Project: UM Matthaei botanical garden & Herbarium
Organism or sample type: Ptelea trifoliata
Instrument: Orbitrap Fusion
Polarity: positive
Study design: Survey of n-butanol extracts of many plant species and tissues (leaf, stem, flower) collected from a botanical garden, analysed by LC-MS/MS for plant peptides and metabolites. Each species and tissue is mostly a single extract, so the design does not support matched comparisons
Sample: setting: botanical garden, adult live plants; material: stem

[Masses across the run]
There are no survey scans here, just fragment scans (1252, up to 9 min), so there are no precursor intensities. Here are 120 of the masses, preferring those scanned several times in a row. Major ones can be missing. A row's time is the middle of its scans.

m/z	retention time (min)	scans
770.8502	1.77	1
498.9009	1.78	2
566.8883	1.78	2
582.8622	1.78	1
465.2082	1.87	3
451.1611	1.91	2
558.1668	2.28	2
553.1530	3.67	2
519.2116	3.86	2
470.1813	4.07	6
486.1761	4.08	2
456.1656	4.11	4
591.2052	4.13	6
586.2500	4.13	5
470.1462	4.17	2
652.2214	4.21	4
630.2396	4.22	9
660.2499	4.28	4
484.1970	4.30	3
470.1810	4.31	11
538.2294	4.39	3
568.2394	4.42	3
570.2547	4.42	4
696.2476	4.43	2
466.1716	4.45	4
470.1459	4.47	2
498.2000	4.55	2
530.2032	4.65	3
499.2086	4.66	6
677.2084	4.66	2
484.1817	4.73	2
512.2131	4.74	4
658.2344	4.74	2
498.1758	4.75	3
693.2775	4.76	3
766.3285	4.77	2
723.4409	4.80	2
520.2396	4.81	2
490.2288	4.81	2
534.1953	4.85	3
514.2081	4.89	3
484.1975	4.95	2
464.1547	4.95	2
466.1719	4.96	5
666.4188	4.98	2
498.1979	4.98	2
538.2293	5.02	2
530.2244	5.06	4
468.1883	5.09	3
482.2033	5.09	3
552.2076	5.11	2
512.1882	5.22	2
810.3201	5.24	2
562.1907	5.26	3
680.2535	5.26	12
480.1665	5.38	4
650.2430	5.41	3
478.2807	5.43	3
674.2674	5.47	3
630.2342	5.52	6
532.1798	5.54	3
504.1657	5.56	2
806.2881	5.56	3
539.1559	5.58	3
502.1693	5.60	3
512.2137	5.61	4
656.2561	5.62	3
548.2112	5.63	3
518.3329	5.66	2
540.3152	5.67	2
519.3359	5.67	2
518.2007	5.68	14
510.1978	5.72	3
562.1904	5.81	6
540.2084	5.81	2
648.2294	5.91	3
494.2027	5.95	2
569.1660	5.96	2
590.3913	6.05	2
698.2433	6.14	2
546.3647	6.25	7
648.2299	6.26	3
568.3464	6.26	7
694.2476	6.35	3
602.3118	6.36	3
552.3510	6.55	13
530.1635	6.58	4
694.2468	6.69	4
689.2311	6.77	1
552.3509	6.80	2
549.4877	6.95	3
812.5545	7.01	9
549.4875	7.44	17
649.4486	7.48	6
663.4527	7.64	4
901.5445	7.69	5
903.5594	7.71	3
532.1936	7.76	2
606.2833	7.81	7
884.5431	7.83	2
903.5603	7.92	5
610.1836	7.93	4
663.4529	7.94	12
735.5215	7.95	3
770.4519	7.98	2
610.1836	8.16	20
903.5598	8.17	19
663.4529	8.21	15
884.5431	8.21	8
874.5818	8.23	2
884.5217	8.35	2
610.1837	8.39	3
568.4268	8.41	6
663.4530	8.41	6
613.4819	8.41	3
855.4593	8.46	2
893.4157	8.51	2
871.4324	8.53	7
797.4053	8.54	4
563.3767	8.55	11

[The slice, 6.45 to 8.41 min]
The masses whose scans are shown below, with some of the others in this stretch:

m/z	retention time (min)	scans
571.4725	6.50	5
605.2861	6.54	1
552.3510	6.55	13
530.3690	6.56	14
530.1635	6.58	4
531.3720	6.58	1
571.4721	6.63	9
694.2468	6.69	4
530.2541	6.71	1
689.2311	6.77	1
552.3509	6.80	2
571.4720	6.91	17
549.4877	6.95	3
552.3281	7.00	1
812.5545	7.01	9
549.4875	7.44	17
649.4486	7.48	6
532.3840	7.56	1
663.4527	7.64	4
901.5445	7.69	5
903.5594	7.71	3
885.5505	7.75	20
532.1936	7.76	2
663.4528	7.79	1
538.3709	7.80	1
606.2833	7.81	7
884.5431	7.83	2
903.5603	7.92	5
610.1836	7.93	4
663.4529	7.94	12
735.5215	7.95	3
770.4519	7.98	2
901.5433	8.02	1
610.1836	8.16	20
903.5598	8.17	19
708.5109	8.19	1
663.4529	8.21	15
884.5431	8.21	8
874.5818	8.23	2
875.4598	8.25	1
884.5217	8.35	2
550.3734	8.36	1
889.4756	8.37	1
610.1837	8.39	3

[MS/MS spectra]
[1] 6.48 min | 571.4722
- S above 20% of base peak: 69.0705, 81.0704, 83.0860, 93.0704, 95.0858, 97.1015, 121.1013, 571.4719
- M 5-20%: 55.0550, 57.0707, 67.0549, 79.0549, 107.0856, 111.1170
Composition C37H63O4+; not identified further. Class: Glycerolipids.
Assigned peaks: 571.4719 = C37H63O4+ (precursor) | 121.1013 = C9H13+ | 111.1170 = C8H15+ | 107.0856 = C8H11+ | 97.1015 = C7H13+ | 95.0858 = C7H11+ | 93.0704 = C7H9+ | 83.0860 = C6H11+ | 81.0704 = C6H9+ | 79.0549 = C6H7+ | 69.0705 = C5H9+ | 67.0549 = C5H7+ | 57.0707 = C4H9+ | 55.0550 = C4H7+

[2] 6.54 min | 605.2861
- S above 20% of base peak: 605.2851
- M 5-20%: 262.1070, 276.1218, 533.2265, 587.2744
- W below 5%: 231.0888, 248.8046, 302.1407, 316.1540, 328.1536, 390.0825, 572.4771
Losses from the precursor: H2O to 587.2744. Tentative formulas, best first: C34H41N2O8+, score 0.39.

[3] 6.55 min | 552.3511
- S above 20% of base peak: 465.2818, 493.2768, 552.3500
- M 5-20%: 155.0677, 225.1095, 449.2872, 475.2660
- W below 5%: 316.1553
C28H51NNaO8+; most likely C28H51NO8 as [M+Na]+. No structure assigned.
Assigned peaks: 552.3500 = C28H51NNaO8+ (precursor) | 493.2768 = C25H42NaO8+ (loss of C3H9N) | 465.2818 = C24H42NaO7+ (loss of C4H9NO) | 449.2872 = C24H42NaO6+ (loss of C4H9NO2) | 225.1095 = C10H18NaO4+ | 155.0677 = C6H12NaO3+

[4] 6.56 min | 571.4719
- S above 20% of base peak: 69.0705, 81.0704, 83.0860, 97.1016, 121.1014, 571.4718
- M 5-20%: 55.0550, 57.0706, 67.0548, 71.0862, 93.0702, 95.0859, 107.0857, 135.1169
Composition C37H63O4+; not identified further.
Assigned peaks: 571.4718 = C37H63O4+ (precursor) | 135.1169 = C10H15+ | 121.1014 = C9H13+ | 107.0857 = C8H11+ | 97.1016 = C7H13+ | 95.0859 = C7H11+ | 93.0702 = C7H9+ | 83.0860 = C6H11+ | 81.0704 = C6H9+ | 71.0862 = C5H11+ | 69.0705 = C5H9+ | 67.0548 = C5H7+ | 57.0706 = C4H9+ | 55.0550 = C4H7+

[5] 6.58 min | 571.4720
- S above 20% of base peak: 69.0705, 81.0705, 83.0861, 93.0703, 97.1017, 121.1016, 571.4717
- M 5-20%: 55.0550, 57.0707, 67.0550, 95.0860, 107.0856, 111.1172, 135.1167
Composition C37H63O4+; not identified further. Class: Glycerolipids.
Assigned peaks: 571.4717 = C37H63O4+ (precursor) | 135.1167 = C10H15+ | 121.1016 = C9H13+ | 111.1172 = C8H15+ | 107.0856 = C8H11+ | 97.1017 = C7H13+ | 95.0860 = C7H11+ | 93.0703 = C7H9+ | 83.0861 = C6H11+ | 81.0705 = C6H9+ | 69.0705 = C5H9+ | 67.0550 = C5H7+ | 57.0707 = C4H9+ | 55.0550 = C4H7+

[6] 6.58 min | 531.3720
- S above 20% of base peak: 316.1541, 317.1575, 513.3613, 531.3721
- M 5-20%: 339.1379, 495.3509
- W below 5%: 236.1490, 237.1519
Losses from the precursor: H2O to 513.3613, 2 H2O to 495.3509.

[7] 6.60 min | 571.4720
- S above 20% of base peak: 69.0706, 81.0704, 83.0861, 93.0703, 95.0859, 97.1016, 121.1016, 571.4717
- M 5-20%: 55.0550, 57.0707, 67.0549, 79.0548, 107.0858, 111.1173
Composition C37H63O4+; not identified further. Class: Glycerolipids.
Assigned peaks: 571.4717 = C37H63O4+ (precursor) | 121.1016 = C9H13+ | 111.1173 = C8H15+ | 107.0858 = C8H11+ | 97.1016 = C7H13+ | 95.0859 = C7H11+ | 93.0703 = C7H9+ | 83.0861 = C6H11+ | 81.0704 = C6H9+ | 79.0548 = C6H7+ | 69.0706 = C5H9+ | 67.0549 = C5H7+ | 57.0707 = C4H9+ | 55.0550 = C4H7+

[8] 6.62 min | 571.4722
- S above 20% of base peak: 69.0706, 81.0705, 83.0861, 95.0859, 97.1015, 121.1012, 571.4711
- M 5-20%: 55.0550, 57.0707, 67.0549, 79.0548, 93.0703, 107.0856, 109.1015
Composition C37H63O4+; not identified further. Class: Glycerolipids.
Assigned peaks: 571.4711 = C37H63O4+ (precursor) | 121.1012 = C9H13+ | 109.1015 = C8H13+ | 107.0856 = C8H11+ | 97.1015 = C7H13+ | 95.0859 = C7H11+ | 93.0703 = C7H9+ | 83.0861 = C6H11+ | 81.0705 = C6H9+ | 79.0548 = C6H7+ | 69.0706 = C5H9+ | 67.0549 = C5H7+ | 57.0707 = C4H9+ | 55.0550 = C4H7+

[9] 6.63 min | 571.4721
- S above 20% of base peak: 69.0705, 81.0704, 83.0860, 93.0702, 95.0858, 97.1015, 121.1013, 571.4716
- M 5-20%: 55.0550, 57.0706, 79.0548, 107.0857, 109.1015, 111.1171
Composition C37H63O4+; not identified further. Class: Glycerolipids.
Assigned peaks: 571.4716 = C37H63O4+ (precursor) | 121.1013 = C9H13+ | 111.1171 = C8H15+ | 109.1015 = C8H13+ | 107.0857 = C8H11+ | 97.1015 = C7H13+ | 95.0858 = C7H11+ | 93.0702 = C7H9+ | 83.0860 = C6H11+ | 81.0704 = C6H9+ | 79.0548 = C6H7+ | 69.0705 = C5H9+ | 57.0706 = C4H9+ | 55.0550 = C4H7+

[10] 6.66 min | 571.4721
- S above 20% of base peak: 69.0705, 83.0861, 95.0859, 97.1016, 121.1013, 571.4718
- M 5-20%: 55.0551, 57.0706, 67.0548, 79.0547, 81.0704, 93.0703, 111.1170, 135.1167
Composition C37H63O4+; not identified further. Class: Glycerolipids.
Assigned peaks: 571.4718 = C37H63O4+ (precursor) | 135.1167 = C10H15+ | 121.1013 = C9H13+ | 111.1170 = C8H15+ | 97.1016 = C7H13+ | 95.0859 = C7H11+ | 93.0703 = C7H9+ | 83.0861 = C6H11+ | 81.0704 = C6H9+ | 79.0547 = C6H7+ | 69.0705 = C5H9+ | 67.0548 = C5H7+ | 57.0706 = C4H9+ | 55.0551 = C4H7+

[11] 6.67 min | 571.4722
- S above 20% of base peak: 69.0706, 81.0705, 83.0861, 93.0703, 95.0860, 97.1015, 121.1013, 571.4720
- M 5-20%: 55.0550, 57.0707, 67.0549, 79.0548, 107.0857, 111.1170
Composition C37H63O4+; not identified further. Class: Glycerolipids.
Assigned peaks: 571.4720 = C37H63O4+ (precursor) | 121.1013 = C9H13+ | 111.1170 = C8H15+ | 107.0857 = C8H11+ | 97.1015 = C7H13+ | 95.0860 = C7H11+ | 93.0703 = C7H9+ | 83.0861 = C6H11+ | 81.0705 = C6H9+ | 79.0548 = C6H7+ | 69.0706 = C5H9+ | 67.0549 = C5H7+ | 57.0707 = C4H9+ | 55.0550 = C4H7+

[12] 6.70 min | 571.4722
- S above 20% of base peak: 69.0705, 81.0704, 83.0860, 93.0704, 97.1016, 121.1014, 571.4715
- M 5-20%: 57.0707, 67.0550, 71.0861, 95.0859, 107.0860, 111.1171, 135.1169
Composition C37H63O4+; not identified further.
Assigned peaks: 571.4715 = C37H63O4+ (precursor) | 135.1169 = C10H15+ | 121.1014 = C9H13+ | 111.1171 = C8H15+ | 107.0860 = C8H11+ | 97.1016 = C7H13+ | 95.0859 = C7H11+ | 93.0704 = C7H9+ | 83.0860 = C6H11+ | 81.0704 = C6H9+ | 71.0861 = C5H11+ | 69.0705 = C5H9+ | 67.0550 = C5H7+ | 57.0707 = C4H9+

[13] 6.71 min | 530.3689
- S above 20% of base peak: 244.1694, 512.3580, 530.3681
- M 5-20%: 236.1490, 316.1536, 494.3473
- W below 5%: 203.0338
Appears at about the same time as scan 3, and the two masses fit one molecule, C28H51NO8, as [M+Na]+ there and [M+H]+ here. So this ion is probably C28H52NO8+.
Assigned peaks: 530.3681 = C28H52NO8+ (precursor) | 512.3580 = C28H50NO7+ (loss of H2O) | 494.3473 = C28H48NO6+ (loss of 2 H2O) | 244.1694 = C16H22NO+ | 236.1490 = C10H22NO5+

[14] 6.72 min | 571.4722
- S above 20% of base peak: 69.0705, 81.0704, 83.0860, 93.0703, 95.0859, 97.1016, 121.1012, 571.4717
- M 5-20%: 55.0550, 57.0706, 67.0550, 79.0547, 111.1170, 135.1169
Composition C37H63O4+; not identified further.
Assigned peaks: 571.4717 = C37H63O4+ (precursor) | 135.1169 = C10H15+ | 121.1012 = C9H13+ | 111.1170 = C8H15+ | 97.1016 = C7H13+ | 95.0859 = C7H11+ | 93.0703 = C7H9+ | 83.0860 = C6H11+ | 81.0704 = C6H9+ | 79.0547 = C6H7+ | 69.0705 = C5H9+ | 67.0550 = C5H7+ | 57.0706 = C4H9+ | 55.0550 = C4H7+

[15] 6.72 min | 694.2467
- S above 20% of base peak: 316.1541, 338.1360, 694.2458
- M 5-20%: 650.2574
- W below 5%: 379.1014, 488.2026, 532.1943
Tentative formulas, best first: C29H45NO16P+, score 0.42; C34H41NNaO13+, score 0.11.

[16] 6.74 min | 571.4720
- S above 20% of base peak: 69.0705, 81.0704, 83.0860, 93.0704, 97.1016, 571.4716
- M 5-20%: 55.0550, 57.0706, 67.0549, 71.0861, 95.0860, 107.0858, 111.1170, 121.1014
Composition C37H63O4+; not identified further. Class: Glycerolipids.
Assigned peaks: 571.4716 = C37H63O4+ (precursor) | 121.1014 = C9H13+ | 111.1170 = C8H15+ | 107.0858 = C8H11+ | 97.1016 = C7H13+ | 95.0860 = C7H11+ | 93.0704 = C7H9+ | 83.0860 = C6H11+ | 81.0704 = C6H9+ | 71.0861 = C5H11+ | 69.0705 = C5H9+ | 67.0549 = C5H7+ | 57.0706 = C4H9+ | 55.0550 = C4H7+

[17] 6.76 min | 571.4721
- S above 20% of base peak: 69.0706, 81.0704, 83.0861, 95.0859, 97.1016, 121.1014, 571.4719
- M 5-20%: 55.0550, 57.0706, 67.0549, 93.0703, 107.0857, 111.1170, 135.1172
Composition C37H63O4+; not identified further. Class: Glycerolipids.
Assigned peaks: 571.4719 = C37H63O4+ (precursor) | 135.1172 = C10H15+ | 121.1014 = C9H13+ | 111.1170 = C8H15+ | 107.0857 = C8H11+ | 97.1016 = C7H13+ | 95.0859 = C7H11+ | 93.0703 = C7H9+ | 83.0861 = C6H11+ | 81.0704 = C6H9+ | 69.0706 = C5H9+ | 67.0549 = C5H7+ | 57.0706 = C4H9+ | 55.0550 = C4H7+

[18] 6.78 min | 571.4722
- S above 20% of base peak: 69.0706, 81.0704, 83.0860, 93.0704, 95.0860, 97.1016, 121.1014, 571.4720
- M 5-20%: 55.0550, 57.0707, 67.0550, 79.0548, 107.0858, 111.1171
Composition C37H63O4+; not identified further. Class: Glycerolipids.
Assigned peaks: 571.4720 = C37H63O4+ (precursor) | 121.1014 = C9H13+ | 111.1171 = C8H15+ | 107.0858 = C8H11+ | 97.1016 = C7H13+ | 95.0860 = C7H11+ | 93.0704 = C7H9+ | 83.0860 = C6H11+ | 81.0704 = C6H9+ | 79.0548 = C6H7+ | 69.0706 = C5H9+ | 67.0550 = C5H7+ | 57.0707 = C4H9+ | 55.0550 = C4H7+

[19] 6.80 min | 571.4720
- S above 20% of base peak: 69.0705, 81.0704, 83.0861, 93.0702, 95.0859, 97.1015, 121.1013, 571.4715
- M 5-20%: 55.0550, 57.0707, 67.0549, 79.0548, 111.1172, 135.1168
Composition C37H63O4+; not identified further. Class: Glycerolipids.
Assigned peaks: 571.4715 = C37H63O4+ (precursor) | 135.1168 = C10H15+ | 121.1013 = C9H13+ | 111.1172 = C8H15+ | 97.1015 = C7H13+ | 95.0859 = C7H11+ | 93.0702 = C7H9+ | 83.0861 = C6H11+ | 81.0704 = C6H9+ | 79.0548 = C6H7+ | 69.0705 = C5H9+ | 67.0549 = C5H7+ | 57.0707 = C4H9+ | 55.0550 = C4H7+

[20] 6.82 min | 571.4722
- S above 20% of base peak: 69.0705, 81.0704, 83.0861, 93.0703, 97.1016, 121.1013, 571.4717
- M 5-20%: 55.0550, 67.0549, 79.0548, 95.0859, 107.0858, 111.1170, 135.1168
Composition C37H63O4+; not identified further. Class: Glycerolipids.
Assigned peaks: 571.4717 = C37H63O4+ (precursor) | 135.1168 = C10H15+ | 121.1013 = C9H13+ | 111.1170 = C8H15+ | 107.0858 = C8H11+ | 97.1016 = C7H13+ | 95.0859 = C7H11+ | 93.0703 = C7H9+ | 83.0861 = C6H11+ | 81.0704 = C6H9+ | 79.0548 = C6H7+ | 69.0705 = C5H9+ | 67.0549 = C5H7+ | 55.0550 = C4H7+

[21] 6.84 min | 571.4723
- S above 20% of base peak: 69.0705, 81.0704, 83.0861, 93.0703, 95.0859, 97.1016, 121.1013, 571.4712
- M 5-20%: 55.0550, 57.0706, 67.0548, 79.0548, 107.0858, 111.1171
Composition C37H63O4+; not identified further. Class: Glycerolipids.
Assigned peaks: 571.4712 = C37H63O4+ (precursor) | 121.1013 = C9H13+ | 111.1171 = C8H15+ | 107.0858 = C8H11+ | 97.1016 = C7H13+ | 95.0859 = C7H11+ | 93.0703 = C7H9+ | 83.0861 = C6H11+ | 81.0704 = C6H9+ | 79.0548 = C6H7+ | 69.0705 = C5H9+ | 67.0548 = C5H7+ | 57.0706 = C4H9+ | 55.0550 = C4H7+

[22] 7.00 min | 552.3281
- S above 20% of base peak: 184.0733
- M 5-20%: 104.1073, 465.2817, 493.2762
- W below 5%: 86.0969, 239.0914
Tentatively the lipid LPC 18:2;O2 (C26H50NO9P, [M+H]+).
Assigned peaks: 184.0733 = C5H15NO4P+ | 104.1073 = C5H14NO+

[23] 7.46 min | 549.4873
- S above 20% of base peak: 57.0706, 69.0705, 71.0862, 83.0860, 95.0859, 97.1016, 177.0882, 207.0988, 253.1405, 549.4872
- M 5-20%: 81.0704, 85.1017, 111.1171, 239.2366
Composition C35H65O4+; not identified further.
Assigned peaks: 549.4872 = C35H65O4+ (precursor) | 239.2366 = C16H31O+ | 111.1171 = C8H15+ | 97.1016 = C7H13+ | 95.0859 = C7H11+ | 85.1017 = C6H13+ | 83.0860 = C6H11+ | 81.0704 = C6H9+ | 71.0862 = C5H11+ | 69.0705 = C5H9+ | 57.0706 = C4H9+

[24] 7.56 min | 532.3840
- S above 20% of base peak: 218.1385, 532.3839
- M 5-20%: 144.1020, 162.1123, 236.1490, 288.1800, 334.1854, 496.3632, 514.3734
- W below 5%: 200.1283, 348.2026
Ion formula probably C28H54NO8+. This scan alone may not settle the call.
Assigned peaks: 532.3839 = C28H54NO8+ (precursor) | 514.3734 = C28H52NO7+ (loss of H2O) | 496.3632 = C28H50NO6+ (loss of 2 H2O) | 334.1854 = C15H28NO7+ (loss of C13H26O) | 288.1800 = C14H26NO5+ | 236.1490 = C10H22NO5+ | 218.1385 = C10H20NO4+ | 162.1123 = C7H16NO3+ | 144.1020 = C7H14NO2+

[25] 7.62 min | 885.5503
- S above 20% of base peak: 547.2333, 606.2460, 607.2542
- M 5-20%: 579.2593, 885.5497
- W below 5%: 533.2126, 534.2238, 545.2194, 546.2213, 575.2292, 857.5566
[M+H]+ of C55H72N4O6; a weak lead is Pheophytin-b, C=Cc1c(C)c2cc3nc(c4c5[nH]c(cc6nc(cc1[nH]2)C(C=O)=C6CC)c(C)c5C(=O)C4C(=O)OC)C(CCC(=O)OCC=C(C)CCCC(C)CCCC(C)CCCC(C)C)C3C or something close to it. Class: Tetrapyrroles and derivatives.
Assigned peaks: 885.5497 = C55H73N4O6+ (precursor) | 857.5566 = C54H73N4O5+ (loss of CO) | 607.2542 = C35H35N4O6+ | 606.2460 = C35H34N4O6+• | 579.2593 = C34H35N4O5+ | 547.2333 = C33H31N4O4+

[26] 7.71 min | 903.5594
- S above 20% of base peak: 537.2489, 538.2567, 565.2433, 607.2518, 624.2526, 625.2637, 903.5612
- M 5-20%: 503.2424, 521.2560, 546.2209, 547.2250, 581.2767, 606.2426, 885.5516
[M+H]+ of C55H74N4O7; a weak lead is C=Cc1c(C)c2cc3nc(c4c5nc(cc6[nH]c(cc1[nH]2)c(C)c6CC)C(C)=C5C(=O)OC4(O)C(=O)OC)C(CCC(=O)OCC=C(C)CCCC(C)CCCC(C)CCCC(C)C)C3C or something close to it. Class: Tetrapyrroles and derivatives.
Assigned peaks: 903.5612 = C55H75N4O7+ (precursor) | 885.5516 = C55H73N4O6+ (loss of H2O) | 625.2637 = C35H37N4O7+ | 581.2767 = C34H37N4O5+ | 565.2433 = C33H33N4O5+ | 547.2250 = C34H31N2O5+ | 537.2489 = C32H33N4O4+

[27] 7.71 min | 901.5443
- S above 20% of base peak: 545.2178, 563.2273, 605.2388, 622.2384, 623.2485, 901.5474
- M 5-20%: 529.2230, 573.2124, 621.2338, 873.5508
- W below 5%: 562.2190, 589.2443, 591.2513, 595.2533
Ion formula probably C55H73N4O7+.
Structure candidates for C55H72N4O7 [M+H]+, most likely first: C=Cc1c(C)c2cc3nc(c4c5[nH]c(cc6nc(cc1[nH]2)C(C=O)=C6CC)c(C)c5C(=O)C4(O)C(=O)OC)C(CCC(=O)OCC=C(C)CCCC(C)CCCC(C)CCCC(C)C)C3C, p=0.43 | other, p=0.57
Assigned peaks: 901.5474 = C55H73N4O7+ (precursor) | 873.5508 = C54H73N4O6+ (loss of CO) | 623.2485 = C35H35N4O7+ | 621.2338 = C35H33N4O7+ | 605.2388 = C35H33N4O6+ | 591.2513 = C36H35N2O6+ | 589.2443 = C35H33N4O5+ | 573.2124 = C34H29N4O5+ | 563.2273 = C33H31N4O5+ | 545.2178 = C33H29N4O4+

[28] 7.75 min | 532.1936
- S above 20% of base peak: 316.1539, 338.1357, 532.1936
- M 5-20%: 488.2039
C28H31NNaO8+; most likely C28H31NO8 as [M+Na]+. No structure assigned.
Assigned peaks: 532.1936 = C28H31NNaO8+ (precursor) | 488.2039 = C27H31NNaO6+ (loss of CO2) | 338.1357 = C18H21NNaO4+ (loss of C10H10O4)

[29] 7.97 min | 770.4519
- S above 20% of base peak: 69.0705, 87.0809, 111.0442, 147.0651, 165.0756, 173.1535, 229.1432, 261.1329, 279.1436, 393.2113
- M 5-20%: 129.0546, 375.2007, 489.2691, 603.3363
Putatively Hormonemate (C36H64O16, [M+NH4]+): CCC(C)C(O)C(=O)OC(C(=O)OC(C(=O)OC(C(=O)OC(C(=O)OCC(O)C(O)C(O)C(O)CO)C(C)CC)C(C)CC)C(C)CC)C(C)CC.
Assigned peaks: 489.2691 = C24H41O10+ | 393.2113 = C18H33O9+ | 375.2007 = C18H31O8+ | 279.1436 = C12H23O7+ (*C(C(=O)OCC(O)C(O)C(O)C(O)CO)C(C)CC) | 261.1329 = C12H21O6+ | 229.1432 = C12H21O4+ (*C(=O)C(OC(=O)C(O)C(C)CC)C(C)CC) | 173.1535 = C10H21O2+ | 165.0756 = C6H13O5+ (*CC(O)C(O)C(O)C(O)CO) | 147.0651 = C6H11O4+ | 129.0546 = C6H9O3+ | 111.0442 = C6H7O2+ | 87.0809 = C5H11O+ (*C(O)C(C)CC) | 69.0705 = C5H9+

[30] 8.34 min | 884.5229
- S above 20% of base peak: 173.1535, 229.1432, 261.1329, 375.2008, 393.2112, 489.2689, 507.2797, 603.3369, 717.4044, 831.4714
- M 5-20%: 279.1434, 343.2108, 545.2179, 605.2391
[M+NH4]+ of C42H74O18; a weak lead is CCC(C)C(O)C(=O)OC(C(=O)OC(C(=O)OCC(O)C(O)C(O)C(O)COC(=O)C(OC(=O)C(OC(=O)C(O)C(C)CC)C(C)CC)C(C)CC)C(C)CC)C(C)CC or something close to it. Class: Peptidomimetics.
Structure candidates for C42H74O18 [M+NH4]+, most likely first: CCC(C)C(O)C(=O)OC(C(=O)OC(C(=O)OCC(O)C(O)C(O)C(O)COC(=O)C(OC(=O)C(OC(=O)C(O)C(C)CC)C(C)CC)C(C)CC)C(C)CC)C(C)CC, p=0.15 | CCC(C)C(O)C(=O)OC(C(=O)OC(C(=O)OC(C(=O)OC(C(=O)OC(C(=O)OCC(O)C(O)C(O)C(O)CO)C(C)CC)C(C)CC)C(C)CC)C(C)CC)C(C)CC (in silico), p=0.05 | other, p=0.80
Assigned peaks: 831.4714 = C42H71O16+ (loss of 2 H2O + NH3) | 603.3369 = C30H51O12+ | 507.2797 = C24H43O11+ | 489.2689 = C24H41O10+ | 393.2112 = C18H33O9+ | 375.2008 = C18H31O8+ | 343.2108 = C18H31O6+ | 279.1434 = C12H23O7+ | 261.1329 = C12H21O6+ | 229.1432 = C12H21O4+ | 173.1535 = C10H21O2+

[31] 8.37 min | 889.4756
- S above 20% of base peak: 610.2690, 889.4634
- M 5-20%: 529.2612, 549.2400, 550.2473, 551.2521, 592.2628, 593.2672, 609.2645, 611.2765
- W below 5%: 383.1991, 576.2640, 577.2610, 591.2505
Comes out with scan 30, and together they fit one molecule, C42H74O18, as [M+NH4]+ there and [M+Na]+ here. [M+Na]+ of C42H74O18; a weak lead is CCC(C)C(O)C(=O)OC(C(=O)OC(C(=O)OCC(O)C(O)C(O)C(O)COC(=O)C(OC(=O)C(OC(=O)C(O)C(C)CC)C(C)CC)C(C)CC)C(C)CC)C(C)CC or something close to it. Class: Peptidomimetics. Another ion of the same compound would help confirm this.
Assigned peaks: 611.2765 = C23H47O18+ | 593.2672 = C23H45O17+ | 549.2400 = C21H41O16+ | 529.2612 = C24H42NaO11+

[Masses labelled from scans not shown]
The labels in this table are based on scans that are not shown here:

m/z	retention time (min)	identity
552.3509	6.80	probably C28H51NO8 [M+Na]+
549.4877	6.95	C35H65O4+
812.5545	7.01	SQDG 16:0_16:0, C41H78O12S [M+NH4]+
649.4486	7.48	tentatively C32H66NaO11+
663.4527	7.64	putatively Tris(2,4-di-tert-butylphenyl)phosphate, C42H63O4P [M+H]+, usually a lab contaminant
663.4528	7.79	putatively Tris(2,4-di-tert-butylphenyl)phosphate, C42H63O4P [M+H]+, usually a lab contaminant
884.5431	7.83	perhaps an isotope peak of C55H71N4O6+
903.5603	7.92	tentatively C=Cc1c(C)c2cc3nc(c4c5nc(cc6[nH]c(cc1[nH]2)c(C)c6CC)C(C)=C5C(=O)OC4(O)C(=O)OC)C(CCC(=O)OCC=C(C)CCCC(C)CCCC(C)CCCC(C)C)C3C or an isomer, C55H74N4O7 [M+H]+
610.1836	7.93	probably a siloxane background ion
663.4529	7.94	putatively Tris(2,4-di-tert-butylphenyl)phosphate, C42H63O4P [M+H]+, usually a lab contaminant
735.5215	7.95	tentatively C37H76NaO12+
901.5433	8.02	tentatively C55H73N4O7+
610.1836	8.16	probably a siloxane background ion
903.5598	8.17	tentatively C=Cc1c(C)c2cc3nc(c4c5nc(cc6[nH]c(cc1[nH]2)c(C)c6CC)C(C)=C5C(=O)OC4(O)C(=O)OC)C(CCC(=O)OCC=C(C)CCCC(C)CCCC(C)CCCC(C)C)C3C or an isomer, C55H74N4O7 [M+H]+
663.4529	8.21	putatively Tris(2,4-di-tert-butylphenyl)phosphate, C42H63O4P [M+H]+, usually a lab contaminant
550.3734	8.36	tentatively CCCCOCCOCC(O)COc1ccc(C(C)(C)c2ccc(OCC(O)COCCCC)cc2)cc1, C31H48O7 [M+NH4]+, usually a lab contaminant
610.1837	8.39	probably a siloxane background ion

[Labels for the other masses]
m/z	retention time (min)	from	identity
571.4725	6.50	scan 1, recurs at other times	C37H63O4+ (perhaps background, or a peak's tail)
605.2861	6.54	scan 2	unassigned
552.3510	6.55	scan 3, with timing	probably [M+Na]+ of the molecule that gives 530.3690 (C28H51NO8)
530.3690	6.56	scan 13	probably C28H51NO8 [M+H]+
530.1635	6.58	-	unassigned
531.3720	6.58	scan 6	unassigned
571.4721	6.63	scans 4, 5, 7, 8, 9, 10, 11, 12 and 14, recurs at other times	C37H63O4+ (perhaps background, or a peak's tail)
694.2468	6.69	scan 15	unassigned
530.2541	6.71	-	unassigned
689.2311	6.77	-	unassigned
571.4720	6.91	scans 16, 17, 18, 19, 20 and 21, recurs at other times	C37H63O4+ (perhaps background, or a peak's tail)
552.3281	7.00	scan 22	tentatively LPC 18:2;O2, C26H50NO9P [M+H]+
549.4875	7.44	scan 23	C35H65O4+
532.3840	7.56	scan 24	tentatively C28H54NO8+
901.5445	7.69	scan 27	tentatively C55H73N4O7+
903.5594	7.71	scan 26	tentatively C=Cc1c(C)c2cc3nc(c4c5nc(cc6[nH]c(cc1[nH]2)c(C)c6CC)C(C)=C5C(=O)OC4(O)C(=O)OC)C(CCC(=O)OCC=C(C)CCCC(C)CCCC(C)CCCC(C)C)C3C or an isomer, C55H74N4O7 [M+H]+
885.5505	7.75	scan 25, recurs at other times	tentatively Pheophytin-b or an isomer, C55H72N4O6 [M+H]+ (perhaps background, or a peak's tail)
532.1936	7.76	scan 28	probably C28H31NO8 [M+Na]+
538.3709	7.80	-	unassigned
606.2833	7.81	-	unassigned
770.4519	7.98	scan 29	putatively Hormonemate, C36H64O16 [M+NH4]+
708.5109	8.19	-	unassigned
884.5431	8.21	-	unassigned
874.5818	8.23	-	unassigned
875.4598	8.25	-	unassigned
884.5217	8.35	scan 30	tentatively CCC(C)C(O)C(=O)OC(C(=O)OC(C(=O)OCC(O)C(O)C(O)C(O)COC(=O)C(OC(=O)C(OC(=O)C(O)C(C)CC)C(C)CC)C(C)CC)C(C)CC)C(C)CC or an isomer, C42H74O18 [M+NH4]+
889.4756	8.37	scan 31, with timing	probably [M+Na]+ of the molecule that gives 884.5217 (C42H74O18)

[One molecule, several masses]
- At 6.56 min, 2 masses probably come from one molecule, C28H51NO8: 530.3690 [M+H]+ and 552.3510 [M+Na]+.
- At 8.35 min, 2 masses probably come from one molecule, tentatively CCC(C)C(O)C(=O)OC(C(=O)OC(C(=O)OCC(O)C(O)C(O)C(O)COC(=O)C(OC(=O)C(OC(=O)C(O)C(C)CC)C(C)CC)C(C)CC)C(C)CC)C(C)CC or an isomer (C42H74O18): 884.5217 [M+NH4]+ and 889.4756 [M+Na]+.